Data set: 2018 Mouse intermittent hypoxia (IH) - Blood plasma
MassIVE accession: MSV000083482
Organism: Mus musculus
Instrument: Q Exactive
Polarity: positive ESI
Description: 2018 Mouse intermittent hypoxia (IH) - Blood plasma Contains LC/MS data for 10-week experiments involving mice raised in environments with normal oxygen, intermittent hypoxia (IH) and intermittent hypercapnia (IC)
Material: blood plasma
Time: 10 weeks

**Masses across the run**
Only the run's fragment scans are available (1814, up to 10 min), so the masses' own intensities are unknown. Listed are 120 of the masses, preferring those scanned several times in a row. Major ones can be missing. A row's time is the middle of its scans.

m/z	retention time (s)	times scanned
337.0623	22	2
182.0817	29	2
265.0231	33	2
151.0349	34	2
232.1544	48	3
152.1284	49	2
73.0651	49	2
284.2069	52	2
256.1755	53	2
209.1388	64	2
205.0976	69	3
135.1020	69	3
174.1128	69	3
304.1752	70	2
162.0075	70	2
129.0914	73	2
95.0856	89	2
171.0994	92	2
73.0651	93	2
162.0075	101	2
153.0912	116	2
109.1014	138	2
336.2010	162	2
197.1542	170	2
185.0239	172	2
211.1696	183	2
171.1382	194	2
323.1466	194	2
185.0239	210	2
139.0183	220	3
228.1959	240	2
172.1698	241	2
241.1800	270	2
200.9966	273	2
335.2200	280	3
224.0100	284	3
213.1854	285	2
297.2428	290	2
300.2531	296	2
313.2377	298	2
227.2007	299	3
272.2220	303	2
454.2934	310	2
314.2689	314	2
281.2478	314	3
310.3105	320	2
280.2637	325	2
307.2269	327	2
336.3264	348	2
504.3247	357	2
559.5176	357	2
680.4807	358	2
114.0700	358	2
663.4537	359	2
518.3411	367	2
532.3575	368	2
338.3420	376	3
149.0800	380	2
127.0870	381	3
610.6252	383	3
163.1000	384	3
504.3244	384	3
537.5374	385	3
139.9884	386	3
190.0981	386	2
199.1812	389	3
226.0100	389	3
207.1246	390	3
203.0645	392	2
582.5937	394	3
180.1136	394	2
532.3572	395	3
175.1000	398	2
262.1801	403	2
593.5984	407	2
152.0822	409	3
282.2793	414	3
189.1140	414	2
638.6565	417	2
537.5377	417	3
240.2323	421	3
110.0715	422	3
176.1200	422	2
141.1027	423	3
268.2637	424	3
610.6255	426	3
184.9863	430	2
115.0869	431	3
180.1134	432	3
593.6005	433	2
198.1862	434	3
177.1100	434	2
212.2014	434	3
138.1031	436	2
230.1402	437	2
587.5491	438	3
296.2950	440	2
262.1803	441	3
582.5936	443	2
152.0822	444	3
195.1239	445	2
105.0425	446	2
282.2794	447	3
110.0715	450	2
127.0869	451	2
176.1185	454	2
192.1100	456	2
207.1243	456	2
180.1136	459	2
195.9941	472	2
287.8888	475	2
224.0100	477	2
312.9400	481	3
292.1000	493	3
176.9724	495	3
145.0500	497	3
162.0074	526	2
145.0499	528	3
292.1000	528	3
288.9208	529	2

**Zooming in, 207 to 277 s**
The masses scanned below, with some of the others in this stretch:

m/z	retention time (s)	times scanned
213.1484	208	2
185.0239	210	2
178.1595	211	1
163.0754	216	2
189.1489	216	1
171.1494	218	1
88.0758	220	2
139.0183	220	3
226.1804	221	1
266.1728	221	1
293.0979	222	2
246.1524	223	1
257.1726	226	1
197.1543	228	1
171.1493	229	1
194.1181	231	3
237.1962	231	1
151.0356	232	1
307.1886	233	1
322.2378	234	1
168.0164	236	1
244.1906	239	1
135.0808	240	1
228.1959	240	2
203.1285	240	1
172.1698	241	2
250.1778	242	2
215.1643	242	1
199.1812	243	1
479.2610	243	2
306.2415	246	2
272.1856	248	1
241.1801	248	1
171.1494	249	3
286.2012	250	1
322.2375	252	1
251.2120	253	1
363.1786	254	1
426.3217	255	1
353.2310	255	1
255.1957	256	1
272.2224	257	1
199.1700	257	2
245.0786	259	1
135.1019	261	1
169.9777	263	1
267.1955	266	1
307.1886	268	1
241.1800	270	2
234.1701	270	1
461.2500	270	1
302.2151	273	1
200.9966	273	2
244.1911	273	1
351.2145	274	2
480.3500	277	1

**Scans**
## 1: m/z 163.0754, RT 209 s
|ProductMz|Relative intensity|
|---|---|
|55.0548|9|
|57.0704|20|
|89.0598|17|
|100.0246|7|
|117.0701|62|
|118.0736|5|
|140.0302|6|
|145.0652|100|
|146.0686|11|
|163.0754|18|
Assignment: C10H11O2+; most likely C10H10O2 as [M+H]+. No structure assigned.
Peak assignments: 55.0548 C4H7+ | 117.0701 C9H9+ (loss of CH2O2) | 145.0652 C10H9O+ (loss of H2O) | 163.0754 C10H11O2+ precursor

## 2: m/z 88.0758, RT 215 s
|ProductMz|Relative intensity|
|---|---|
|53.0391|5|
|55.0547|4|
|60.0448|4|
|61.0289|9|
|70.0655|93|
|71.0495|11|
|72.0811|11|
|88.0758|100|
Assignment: Composition C4H10NO+; not identified further.
Peak assignments: 53.0391 C4H5+ (loss of H2O + NH3) | 60.0448 C2H6NO+ (loss of C2H4) | 70.0655 C4H8N+ (loss of H2O) | 71.0495 C4H7O+ (loss of NH3) | 88.0758 C4H10NO+ precursor

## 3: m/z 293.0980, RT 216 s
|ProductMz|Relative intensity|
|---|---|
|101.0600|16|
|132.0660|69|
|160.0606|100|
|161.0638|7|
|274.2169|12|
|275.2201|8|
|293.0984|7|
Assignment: Level 2: EDTA | C10H16N2O8 | [M+H]+ | O=C(O)CN(CCN(CC(=O)O)CC(=O)O)CC(=O)O.
Peak assignments: 132.0660 C5H10NO3+ | 160.0606 C6H10NO4+ (piece *CCN(CC(=O)O)CC(=O)O) | 293.0984 C10H17N2O8+ precursor

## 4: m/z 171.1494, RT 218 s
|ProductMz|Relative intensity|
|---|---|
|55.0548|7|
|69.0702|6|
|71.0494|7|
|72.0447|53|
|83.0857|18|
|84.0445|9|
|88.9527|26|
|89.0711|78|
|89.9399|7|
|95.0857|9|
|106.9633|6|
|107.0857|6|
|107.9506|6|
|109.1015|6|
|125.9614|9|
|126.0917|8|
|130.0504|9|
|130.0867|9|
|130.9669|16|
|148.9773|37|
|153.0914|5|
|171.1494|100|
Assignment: Composition C9H19N2O+; not identified further.
Ranked candidates for C9H18N2O [M+H]+: 3-Cyclohexyl-1,1-dimethylurea, CN(C)C(=O)NC1CCCCC1: 38% | not listed: 62%
Peak assignments: 55.0548 C4H7+ | 69.0702 C5H9+ | 71.0494 C4H7O+ | 72.0447 C3H6NO+ (loss of C6H13N) | 83.0857 C6H11+ (loss of C3H8N2O) | 84.0445 C4H6NO+ (loss of C5H13N) | 89.0711 C3H9N2O+ (loss of C6H10) | 95.0857 C7H11+ (loss of C2H8N2O) | 107.0857 C8H11+ | 109.1015 C8H13+ (loss of CH6N2O) | 126.0917 C7H12NO+ (loss of C2H7N) | 171.1494 C9H19N2O+ precursor

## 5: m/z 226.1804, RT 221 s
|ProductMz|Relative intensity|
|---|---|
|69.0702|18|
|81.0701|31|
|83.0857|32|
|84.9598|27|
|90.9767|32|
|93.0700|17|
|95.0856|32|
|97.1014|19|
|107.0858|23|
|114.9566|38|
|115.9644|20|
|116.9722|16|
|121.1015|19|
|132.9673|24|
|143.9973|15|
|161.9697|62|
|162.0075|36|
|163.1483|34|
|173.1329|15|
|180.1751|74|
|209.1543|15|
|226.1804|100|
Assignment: Composition C13H24NO2+; not identified further.
Ranked candidates: 13-amino-13-oxotridecanoic acid, NC(=O)CCCCCCCCCCCC(=O)O as [M+H-H2O]+ (in silico): 9% | azacyclotetradecane-2,14-dione, O=C1CCCCCCCCCCCC(=O)N1 as [M+H]+: 5% | not listed: 86%
Peak assignments: 69.0702 C5H9+ | 81.0701 C6H9+ | 83.0857 C6H11+ | 93.0700 C7H9+ | 95.0856 C7H11+ | 97.1014 C7H13+ | 107.0858 C8H11+ | 121.1015 C9H13+ | 163.1483 C12H19+ (loss of CH5NO2) | 173.1329 C13H17+ (loss of 2 H2O + NH3) | 180.1751 C12H22N+ (loss of CH2O2) | 209.1543 C13H21O2+ (loss of NH3) | 226.1804 C13H24NO2+ precursor

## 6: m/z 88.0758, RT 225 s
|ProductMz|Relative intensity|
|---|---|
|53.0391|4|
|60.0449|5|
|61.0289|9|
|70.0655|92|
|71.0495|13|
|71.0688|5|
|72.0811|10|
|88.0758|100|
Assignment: C4H10NO+; most likely C4H9NO as [M+H]+. No structure assigned.
Ranked candidates for C4H9NO [M+H]+: Isobutyramide, CC(C)C(N)=O: 38% | 3-aminobutan-2-one, CC(=O)C(C)N: 5% | not listed: 57%
Peak assignments: 53.0391 C4H5+ (loss of H2O + NH3) | 60.0449 C2H6NO+ (loss of C2H4) | 70.0655 C4H8N+ (loss of H2O) | 71.0495 C4H7O+ (loss of NH3) | 88.0758 C4H10NO+ precursor

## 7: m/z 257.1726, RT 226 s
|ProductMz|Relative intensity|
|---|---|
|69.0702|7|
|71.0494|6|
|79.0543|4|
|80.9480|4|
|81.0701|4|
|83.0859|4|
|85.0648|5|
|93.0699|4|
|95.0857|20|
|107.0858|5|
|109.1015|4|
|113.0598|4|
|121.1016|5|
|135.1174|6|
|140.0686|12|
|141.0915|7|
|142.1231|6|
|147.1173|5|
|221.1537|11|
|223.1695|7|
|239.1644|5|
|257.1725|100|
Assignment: C12H26NaO4+; most likely C12H26O4 as [M+Na]+. No structure assigned. Another ion of the same compound would help confirm this.
Peak assignments: 69.0702 C5H9+ | 71.0494 C4H7O+ | 79.0543 C6H7+ | 81.0701 C6H9+ | 83.0859 C6H11+ | 85.0648 C5H9O+ | 93.0699 C7H9+ | 95.0857 C7H11+ | 107.0858 C8H11+ | 109.1015 C8H13+ | 113.0598 C6H9O2+ | 121.1016 C9H13+ | 135.1174 C10H15+ | 141.0915 C8H13O2+ | 147.1173 C11H15+ | 257.1725 C12H26NaO4+ precursor

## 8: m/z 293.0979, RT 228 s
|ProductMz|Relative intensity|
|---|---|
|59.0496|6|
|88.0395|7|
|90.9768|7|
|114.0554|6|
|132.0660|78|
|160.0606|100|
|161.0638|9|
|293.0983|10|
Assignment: [M+H]+, C10H16N2O8, O=C(O)CN(CCN(CC(=O)O)CC(=O)O)CC(=O)O, EDTA [level 2] Isomers are not excluded.
Peak assignments: 88.0395 C3H6NO2+ | 114.0554 C5H8NO2+ | 132.0660 C5H10NO3+ | 160.0606 C6H10NO4+ (piece *CCN(CC(=O)O)CC(=O)O) | 293.0983 C10H17N2O8+ precursor

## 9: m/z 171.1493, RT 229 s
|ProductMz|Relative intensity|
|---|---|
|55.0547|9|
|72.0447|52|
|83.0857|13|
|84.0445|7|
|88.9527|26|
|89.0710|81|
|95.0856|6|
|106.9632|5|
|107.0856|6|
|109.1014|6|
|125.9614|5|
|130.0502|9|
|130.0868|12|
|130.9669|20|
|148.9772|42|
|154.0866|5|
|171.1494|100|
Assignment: Composition C9H19N2O+; not identified further.
Ranked candidates for C9H18N2O [M+H]+: 3-Cyclohexyl-1,1-dimethylurea, CN(C)C(=O)NC1CCCCC1: 38% | not listed: 62%
Peak assignments: 55.0547 C4H7+ | 72.0447 C3H6NO+ (loss of C6H13N) | 83.0857 C6H11+ (loss of C3H8N2O) | 84.0445 C4H6NO+ (loss of C5H13N) | 89.0710 C3H9N2O+ (loss of C6H10) | 95.0856 C7H11+ (loss of C2H8N2O) | 107.0856 C8H11+ | 109.1014 C8H13+ (loss of CH6N2O) | 171.1494 C9H19N2O+ precursor

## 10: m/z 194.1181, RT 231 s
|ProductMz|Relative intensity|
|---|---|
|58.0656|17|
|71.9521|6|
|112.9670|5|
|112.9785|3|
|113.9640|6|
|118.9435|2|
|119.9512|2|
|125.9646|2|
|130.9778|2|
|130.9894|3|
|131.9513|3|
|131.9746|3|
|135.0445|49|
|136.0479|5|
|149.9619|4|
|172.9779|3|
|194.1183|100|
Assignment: C11H16NO2+; most likely C11H15NO2 as [M+H]+. No structure assigned.
Ranked candidates for C11H15NO2 [M+H]+: Butyl 4-aminobenzoate, CCCCOC(=O)c1ccc(N)cc1: 18% | not listed: 82%
Peak assignments: 58.0656 C3H8N+ | 135.0445 C8H7O2+ (loss of C3H9N) | 194.1183 C11H16NO2+ precursor

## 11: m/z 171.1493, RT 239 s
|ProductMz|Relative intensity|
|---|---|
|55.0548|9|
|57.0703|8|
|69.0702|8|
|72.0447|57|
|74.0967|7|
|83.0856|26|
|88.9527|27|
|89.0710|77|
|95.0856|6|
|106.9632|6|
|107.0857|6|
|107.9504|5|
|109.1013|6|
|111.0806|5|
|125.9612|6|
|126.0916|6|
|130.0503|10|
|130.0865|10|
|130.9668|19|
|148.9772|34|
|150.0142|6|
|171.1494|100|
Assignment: Composition C9H19N2O+; not identified further.
Ranked candidates for C9H18N2O [M+H]+: 3-Cyclohexyl-1,1-dimethylurea, CN(C)C(=O)NC1CCCCC1: 38% | not listed: 62%
Peak assignments: 55.0548 C4H7+ | 57.0703 C4H9+ | 69.0702 C5H9+ | 72.0447 C3H6NO+ (loss of C6H13N) | 74.0967 C4H12N+ (loss of C5H7NO) | 83.0856 C6H11+ (loss of C3H8N2O) | 89.0710 C3H9N2O+ (loss of C6H10) | 95.0856 C7H11+ (loss of C2H8N2O) | 107.0857 C8H11+ | 109.1013 C8H13+ (loss of CH6N2O) | 111.0806 C7H11O+ (loss of C2H8N2) | 126.0916 C7H12NO+ (loss of C2H7N) | 171.1494 C9H19N2O+ precursor

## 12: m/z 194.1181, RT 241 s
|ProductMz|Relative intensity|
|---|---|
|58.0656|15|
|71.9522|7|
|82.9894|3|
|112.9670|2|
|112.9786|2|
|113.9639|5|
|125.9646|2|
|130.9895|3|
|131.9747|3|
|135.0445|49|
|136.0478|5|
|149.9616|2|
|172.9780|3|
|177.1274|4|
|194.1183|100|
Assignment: C11H16NO2+; most likely C11H15NO2 as [M+H]+. No structure assigned.
Peak assignments: 58.0656 C3H8N+ | 135.0445 C8H7O2+ (loss of C3H9N) | 194.1183 C11H16NO2+ precursor

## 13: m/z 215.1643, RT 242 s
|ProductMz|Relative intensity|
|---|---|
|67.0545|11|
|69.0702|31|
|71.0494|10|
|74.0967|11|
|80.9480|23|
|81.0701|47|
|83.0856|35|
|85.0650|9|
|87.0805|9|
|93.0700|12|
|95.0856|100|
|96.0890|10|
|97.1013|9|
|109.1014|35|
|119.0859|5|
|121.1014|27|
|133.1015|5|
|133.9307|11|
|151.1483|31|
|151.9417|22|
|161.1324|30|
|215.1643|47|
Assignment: C12H23O3+; most likely C12H22O3 as [M+H]+. No structure assigned.
Ranked candidates for C12H22O3 [M+H]+: 11-Oxododecanoic acid, CC(=O)CCCCCCCCCC(=O)O: 10% | not listed: 90%
Peak assignments: 67.0545 C5H7+ | 69.0702 C5H9+ | 71.0494 C4H7O+ | 81.0701 C6H9+ | 83.0856 C6H11+ | 85.0650 C5H9O+ | 87.0805 C5H11O+ | 93.0700 C7H9+ | 95.0856 C7H11+ | 97.1013 C7H13+ | 109.1014 C8H13+ | 119.0859 C9H11+ | 121.1014 C9H13+ | 133.1015 C10H13+ | 151.1483 C11H19+ (loss of CH2O2 + H2O) | 161.1324 C12H17+ (loss of 3 H2O) | 215.1643 C12H23O3+ precursor

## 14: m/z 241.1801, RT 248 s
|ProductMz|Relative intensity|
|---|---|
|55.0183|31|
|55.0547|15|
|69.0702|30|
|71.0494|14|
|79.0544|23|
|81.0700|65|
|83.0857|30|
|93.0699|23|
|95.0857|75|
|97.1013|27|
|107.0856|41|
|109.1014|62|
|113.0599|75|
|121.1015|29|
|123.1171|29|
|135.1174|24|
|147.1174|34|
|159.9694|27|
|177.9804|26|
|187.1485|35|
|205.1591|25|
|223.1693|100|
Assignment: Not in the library, but it fragments like FA 18:2;O offset by -56.0626 = -C4H8. That gives C14H24O3 ([M+H]+). Treat the relationship as a lead only.
Peak assignments: 55.0183 C3H3O+ | 55.0547 C4H7+ | 69.0702 C5H9+ | 71.0494 C4H7O+ | 79.0544 C6H7+ | 81.0700 C6H9+ | 83.0857 C6H11+ | 93.0699 C7H9+ | 95.0857 C7H11+ | 97.1013 C7H13+ | 107.0856 C8H11+ | 109.1014 C8H13+ | 121.1015 C9H13+ | 123.1171 C9H15+ | 135.1174 C10H15+ | 147.1174 C11H15+ | 187.1485 C14H19+ (loss of 3 H2O) | 205.1591 C14H21O+ (loss of 2 H2O) | 223.1693 C14H23O2+ (loss of H2O)

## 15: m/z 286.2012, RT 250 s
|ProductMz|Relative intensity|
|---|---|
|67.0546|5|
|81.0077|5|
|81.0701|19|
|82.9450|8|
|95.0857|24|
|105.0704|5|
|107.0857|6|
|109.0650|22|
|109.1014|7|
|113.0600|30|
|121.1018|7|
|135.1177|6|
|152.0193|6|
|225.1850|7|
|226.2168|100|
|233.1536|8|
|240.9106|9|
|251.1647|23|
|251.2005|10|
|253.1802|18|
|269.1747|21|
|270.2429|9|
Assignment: Composition C15H28NO4+; not identified further.
Peak assignments: 67.0546 C5H7+ | 81.0701 C6H9+ | 95.0857 C7H11+ | 105.0704 C8H9+ | 107.0857 C8H11+ | 109.0650 C7H9O+ | 109.1014 C8H13+ | 113.0600 C6H9O2+ | 121.1018 C9H13+ | 135.1177 C10H15+ | 225.1850 C14H25O2+ (loss of CH3NO2) | 233.1536 C15H21O2+ (loss of 2 H2O + NH3) | 251.1647 C15H23O3+ (loss of H2O + NH3) | 269.1747 C15H25O4+ (loss of NH3)

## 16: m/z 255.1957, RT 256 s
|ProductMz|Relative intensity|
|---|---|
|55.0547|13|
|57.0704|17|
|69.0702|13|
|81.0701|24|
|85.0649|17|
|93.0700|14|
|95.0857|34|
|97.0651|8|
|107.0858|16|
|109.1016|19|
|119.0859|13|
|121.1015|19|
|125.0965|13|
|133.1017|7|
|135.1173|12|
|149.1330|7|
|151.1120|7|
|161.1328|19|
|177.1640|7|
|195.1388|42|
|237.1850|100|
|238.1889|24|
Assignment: Level 3: related to the [M+H]+ ion of b-Caryophyllene oxide, C=C1CCC2OC2(C)CCC2C1CC2(C)C, with +H2O2 (+34.0055 Da). Formula C15H26O3, [M+H]+. The formula is firmer than the structure.
Peak assignments: 57.0704 C4H9+ | 69.0702 C5H9+ | 81.0701 C6H9+ | 85.0649 C5H9O+ | 93.0700 C7H9+ | 95.0857 C7H11+ | 97.0651 C6H9O+ | 107.0858 C8H11+ | 109.1016 C8H13+ | 119.0859 C9H11+ | 121.1015 C9H13+ | 125.0965 C8H13O+ | 133.1017 C10H13+ | 135.1173 C10H15+ | 149.1330 C11H17+ | 151.1120 C10H15O+ | 161.1328 C12H17+ | 177.1640 C13H21+ (loss of C2H6O3) | 195.1388 C12H19O2+ (loss of C3H8O) | 237.1850 C15H25O2+ (loss of H2O)

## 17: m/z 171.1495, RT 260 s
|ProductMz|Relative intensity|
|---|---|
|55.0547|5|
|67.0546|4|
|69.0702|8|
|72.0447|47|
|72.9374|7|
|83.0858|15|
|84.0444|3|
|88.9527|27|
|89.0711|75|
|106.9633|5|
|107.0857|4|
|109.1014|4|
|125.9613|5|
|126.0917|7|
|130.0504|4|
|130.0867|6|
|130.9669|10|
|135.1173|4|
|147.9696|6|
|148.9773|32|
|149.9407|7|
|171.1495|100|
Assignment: Composition C9H19N2O+; not identified further.
Ranked candidates for C9H18N2O [M+H]+: 3-Cyclohexyl-1,1-dimethylurea, CN(C)C(=O)NC1CCCCC1: 38% | not listed: 62%
Peak assignments: 55.0547 C4H7+ | 67.0546 C5H7+ | 69.0702 C5H9+ | 72.0447 C3H6NO+ (loss of C6H13N) | 83.0858 C6H11+ (loss of C3H8N2O) | 84.0444 C4H6NO+ (loss of C5H13N) | 89.0711 C3H9N2O+ (loss of C6H10) | 107.0857 C8H11+ | 109.1014 C8H13+ (loss of CH6N2O) | 126.0917 C7H12NO+ (loss of C2H7N) | 171.1495 C9H19N2O+ precursor

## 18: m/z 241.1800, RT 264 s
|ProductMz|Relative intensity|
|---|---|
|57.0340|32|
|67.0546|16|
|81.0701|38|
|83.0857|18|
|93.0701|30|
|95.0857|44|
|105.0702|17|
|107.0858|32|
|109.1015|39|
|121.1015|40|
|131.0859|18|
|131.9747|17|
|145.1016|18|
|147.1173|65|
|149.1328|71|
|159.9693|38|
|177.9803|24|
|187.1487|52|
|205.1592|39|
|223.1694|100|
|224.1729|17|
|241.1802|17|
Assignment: Composition C14H25O3+; not identified further.
Peak assignments: 57.0340 C3H5O+ | 67.0546 C5H7+ | 81.0701 C6H9+ | 83.0857 C6H11+ | 93.0701 C7H9+ | 95.0857 C7H11+ | 105.0702 C8H9+ | 107.0858 C8H11+ | 109.1015 C8H13+ | 121.1015 C9H13+ | 131.0859 C10H11+ | 145.1016 C11H13+ | 147.1173 C11H15+ | 149.1328 C11H17+ (loss of C3H8O3) | 187.1487 C14H19+ (loss of 3 H2O) | 205.1592 C14H21O+ (loss of 2 H2O) | 223.1694 C14H23O2+ (loss of H2O) | 241.1802 C14H25O3+ precursor

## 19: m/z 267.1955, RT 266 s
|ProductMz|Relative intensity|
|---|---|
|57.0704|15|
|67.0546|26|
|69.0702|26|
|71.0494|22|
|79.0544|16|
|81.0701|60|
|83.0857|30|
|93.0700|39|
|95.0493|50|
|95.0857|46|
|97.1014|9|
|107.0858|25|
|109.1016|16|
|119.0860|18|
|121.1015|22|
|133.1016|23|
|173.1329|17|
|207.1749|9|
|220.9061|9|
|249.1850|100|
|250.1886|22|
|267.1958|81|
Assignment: Composition C16H27O3+; not identified further.
Peak assignments: 57.0704 C4H9+ | 67.0546 C5H7+ | 69.0702 C5H9+ | 71.0494 C4H7O+ | 79.0544 C6H7+ | 81.0701 C6H9+ | 83.0857 C6H11+ | 93.0700 C7H9+ | 95.0493 C6H7O+ | 95.0857 C7H11+ | 97.1014 C7H13+ | 107.0858 C8H11+ | 109.1016 C8H13+ | 119.0860 C9H11+ | 121.1015 C9H13+ | 133.1016 C10H13+ | 173.1329 C13H17+ | 207.1749 C14H23O+ (loss of C2H4O2) | 249.1850 C16H25O2+ (loss of H2O) | 267.1958 C16H27O3+ precursor

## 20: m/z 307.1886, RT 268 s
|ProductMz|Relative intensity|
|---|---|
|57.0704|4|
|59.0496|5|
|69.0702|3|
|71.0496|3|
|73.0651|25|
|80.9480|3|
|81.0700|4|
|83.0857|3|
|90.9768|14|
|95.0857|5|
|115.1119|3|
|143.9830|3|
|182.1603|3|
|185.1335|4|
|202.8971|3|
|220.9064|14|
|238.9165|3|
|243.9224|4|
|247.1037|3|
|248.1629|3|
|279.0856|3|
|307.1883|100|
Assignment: Composition C16H28NaO4+; not identified further. Another ion of the same compound would help confirm this.
Peak assignments: 57.0704 C4H9+ | 59.0496 C3H7O+ | 69.0702 C5H9+ | 71.0496 C4H7O+ | 73.0651 C4H9O+ | 81.0700 C6H9+ | 83.0857 C6H11+ | 95.0857 C7H11+ | 115.1119 C7H15O+ | 185.1335 C14H17+ | 307.1883 C16H28NaO4+ precursor

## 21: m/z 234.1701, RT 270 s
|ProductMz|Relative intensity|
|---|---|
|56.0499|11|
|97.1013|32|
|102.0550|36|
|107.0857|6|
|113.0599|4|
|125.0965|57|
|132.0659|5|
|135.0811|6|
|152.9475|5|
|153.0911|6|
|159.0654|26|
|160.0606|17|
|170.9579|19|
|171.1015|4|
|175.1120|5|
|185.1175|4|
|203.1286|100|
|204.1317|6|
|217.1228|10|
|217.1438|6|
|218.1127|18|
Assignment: Composition C11H24NO4+; not identified further.
Peak assignments: 97.1013 C7H13+ | 107.0857 C8H11+ | 113.0599 C6H9O2+ | 125.0965 C8H13O+ | 135.0811 C9H11O+ | 153.0911 C9H13O2+ | 171.1015 C9H15O3+ | 185.1175 C10H17O3+ | 203.1286 C10H19O4+ (loss of CH5N) | 217.1438 C11H21O4+ (loss of NH3)

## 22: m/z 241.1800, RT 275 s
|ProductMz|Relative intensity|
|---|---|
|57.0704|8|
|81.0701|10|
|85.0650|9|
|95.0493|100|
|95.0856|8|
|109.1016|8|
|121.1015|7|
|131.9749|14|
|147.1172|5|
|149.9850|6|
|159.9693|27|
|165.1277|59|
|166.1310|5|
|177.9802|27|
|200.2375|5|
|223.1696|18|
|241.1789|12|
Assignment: Composition C14H25O3+; not identified further.
Peak assignments: 57.0704 C4H9+ | 81.0701 C6H9+ | 85.0650 C5H9O+ | 95.0493 C6H7O+ | 95.0856 C7H11+ | 109.1016 C8H13+ | 121.1015 C9H13+ | 147.1172 C11H15+ | 165.1277 C11H17O+ (loss of C3H8O2) | 223.1696 C14H23O2+ (loss of H2O) | 241.1789 C14H25O3+ precursor

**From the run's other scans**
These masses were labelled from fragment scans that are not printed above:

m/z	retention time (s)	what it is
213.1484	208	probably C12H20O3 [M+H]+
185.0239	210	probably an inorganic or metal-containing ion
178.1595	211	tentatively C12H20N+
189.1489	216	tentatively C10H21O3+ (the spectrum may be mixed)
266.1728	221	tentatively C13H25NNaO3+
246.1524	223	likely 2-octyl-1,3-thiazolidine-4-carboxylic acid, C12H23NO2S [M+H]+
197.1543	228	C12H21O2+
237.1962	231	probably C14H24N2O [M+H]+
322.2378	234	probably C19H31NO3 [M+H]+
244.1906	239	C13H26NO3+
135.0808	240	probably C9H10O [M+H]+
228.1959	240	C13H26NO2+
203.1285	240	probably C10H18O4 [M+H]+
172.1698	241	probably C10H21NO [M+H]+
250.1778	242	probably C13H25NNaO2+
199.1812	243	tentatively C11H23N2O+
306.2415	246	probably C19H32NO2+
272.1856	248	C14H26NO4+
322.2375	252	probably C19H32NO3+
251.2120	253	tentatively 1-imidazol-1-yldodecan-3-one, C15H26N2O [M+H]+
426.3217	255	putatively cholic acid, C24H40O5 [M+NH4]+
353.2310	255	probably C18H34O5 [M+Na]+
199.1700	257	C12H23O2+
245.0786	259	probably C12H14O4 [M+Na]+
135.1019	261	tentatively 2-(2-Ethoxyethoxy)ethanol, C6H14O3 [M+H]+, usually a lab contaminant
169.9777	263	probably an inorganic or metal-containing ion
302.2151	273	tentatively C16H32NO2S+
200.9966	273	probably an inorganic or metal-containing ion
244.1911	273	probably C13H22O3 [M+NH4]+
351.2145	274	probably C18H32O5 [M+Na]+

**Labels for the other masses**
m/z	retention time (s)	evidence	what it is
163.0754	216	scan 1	probably C10H10O2 [M+H]+
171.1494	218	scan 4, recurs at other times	C9H19N2O+ (perhaps background, or a peak's tail)
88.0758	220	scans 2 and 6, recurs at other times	probably C4H9NO [M+H]+ (perhaps background, or a peak's tail)
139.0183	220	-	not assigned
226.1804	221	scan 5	C13H24NO2+
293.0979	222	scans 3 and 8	putatively EDTA, C10H16N2O8 [M+H]+, usually a lab contaminant
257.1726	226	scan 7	probably C12H26O4 [M+Na]+
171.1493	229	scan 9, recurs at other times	C9H19N2O+ (perhaps background, or a peak's tail)
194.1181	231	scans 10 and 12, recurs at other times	probably C11H15NO2 [M+H]+ (perhaps background, or a peak's tail)
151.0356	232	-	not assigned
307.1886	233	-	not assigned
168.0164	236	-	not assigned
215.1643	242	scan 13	probably C12H22O3 [M+H]+
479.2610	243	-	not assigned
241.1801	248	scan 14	probably C14H24O3 [M+H]+
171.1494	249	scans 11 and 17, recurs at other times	C9H19N2O+ (perhaps background, or a peak's tail)
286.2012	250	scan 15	C15H28NO4+
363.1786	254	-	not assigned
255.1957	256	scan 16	probably C15H26O3 [M+H]+
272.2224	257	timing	probably [M+NH4]+ of the molecule that gives 255.1957 (C15H26O3)
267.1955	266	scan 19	C16H27O3+
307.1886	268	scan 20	probably C16H28NaO4+
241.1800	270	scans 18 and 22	C14H25O3+
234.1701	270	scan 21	C11H24NO4+
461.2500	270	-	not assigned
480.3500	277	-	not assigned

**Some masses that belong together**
- At 256 s, 2 masses probably come from one molecule, C15H26O3: 255.1957 [M+H]+ and 272.2224 [M+NH4]+.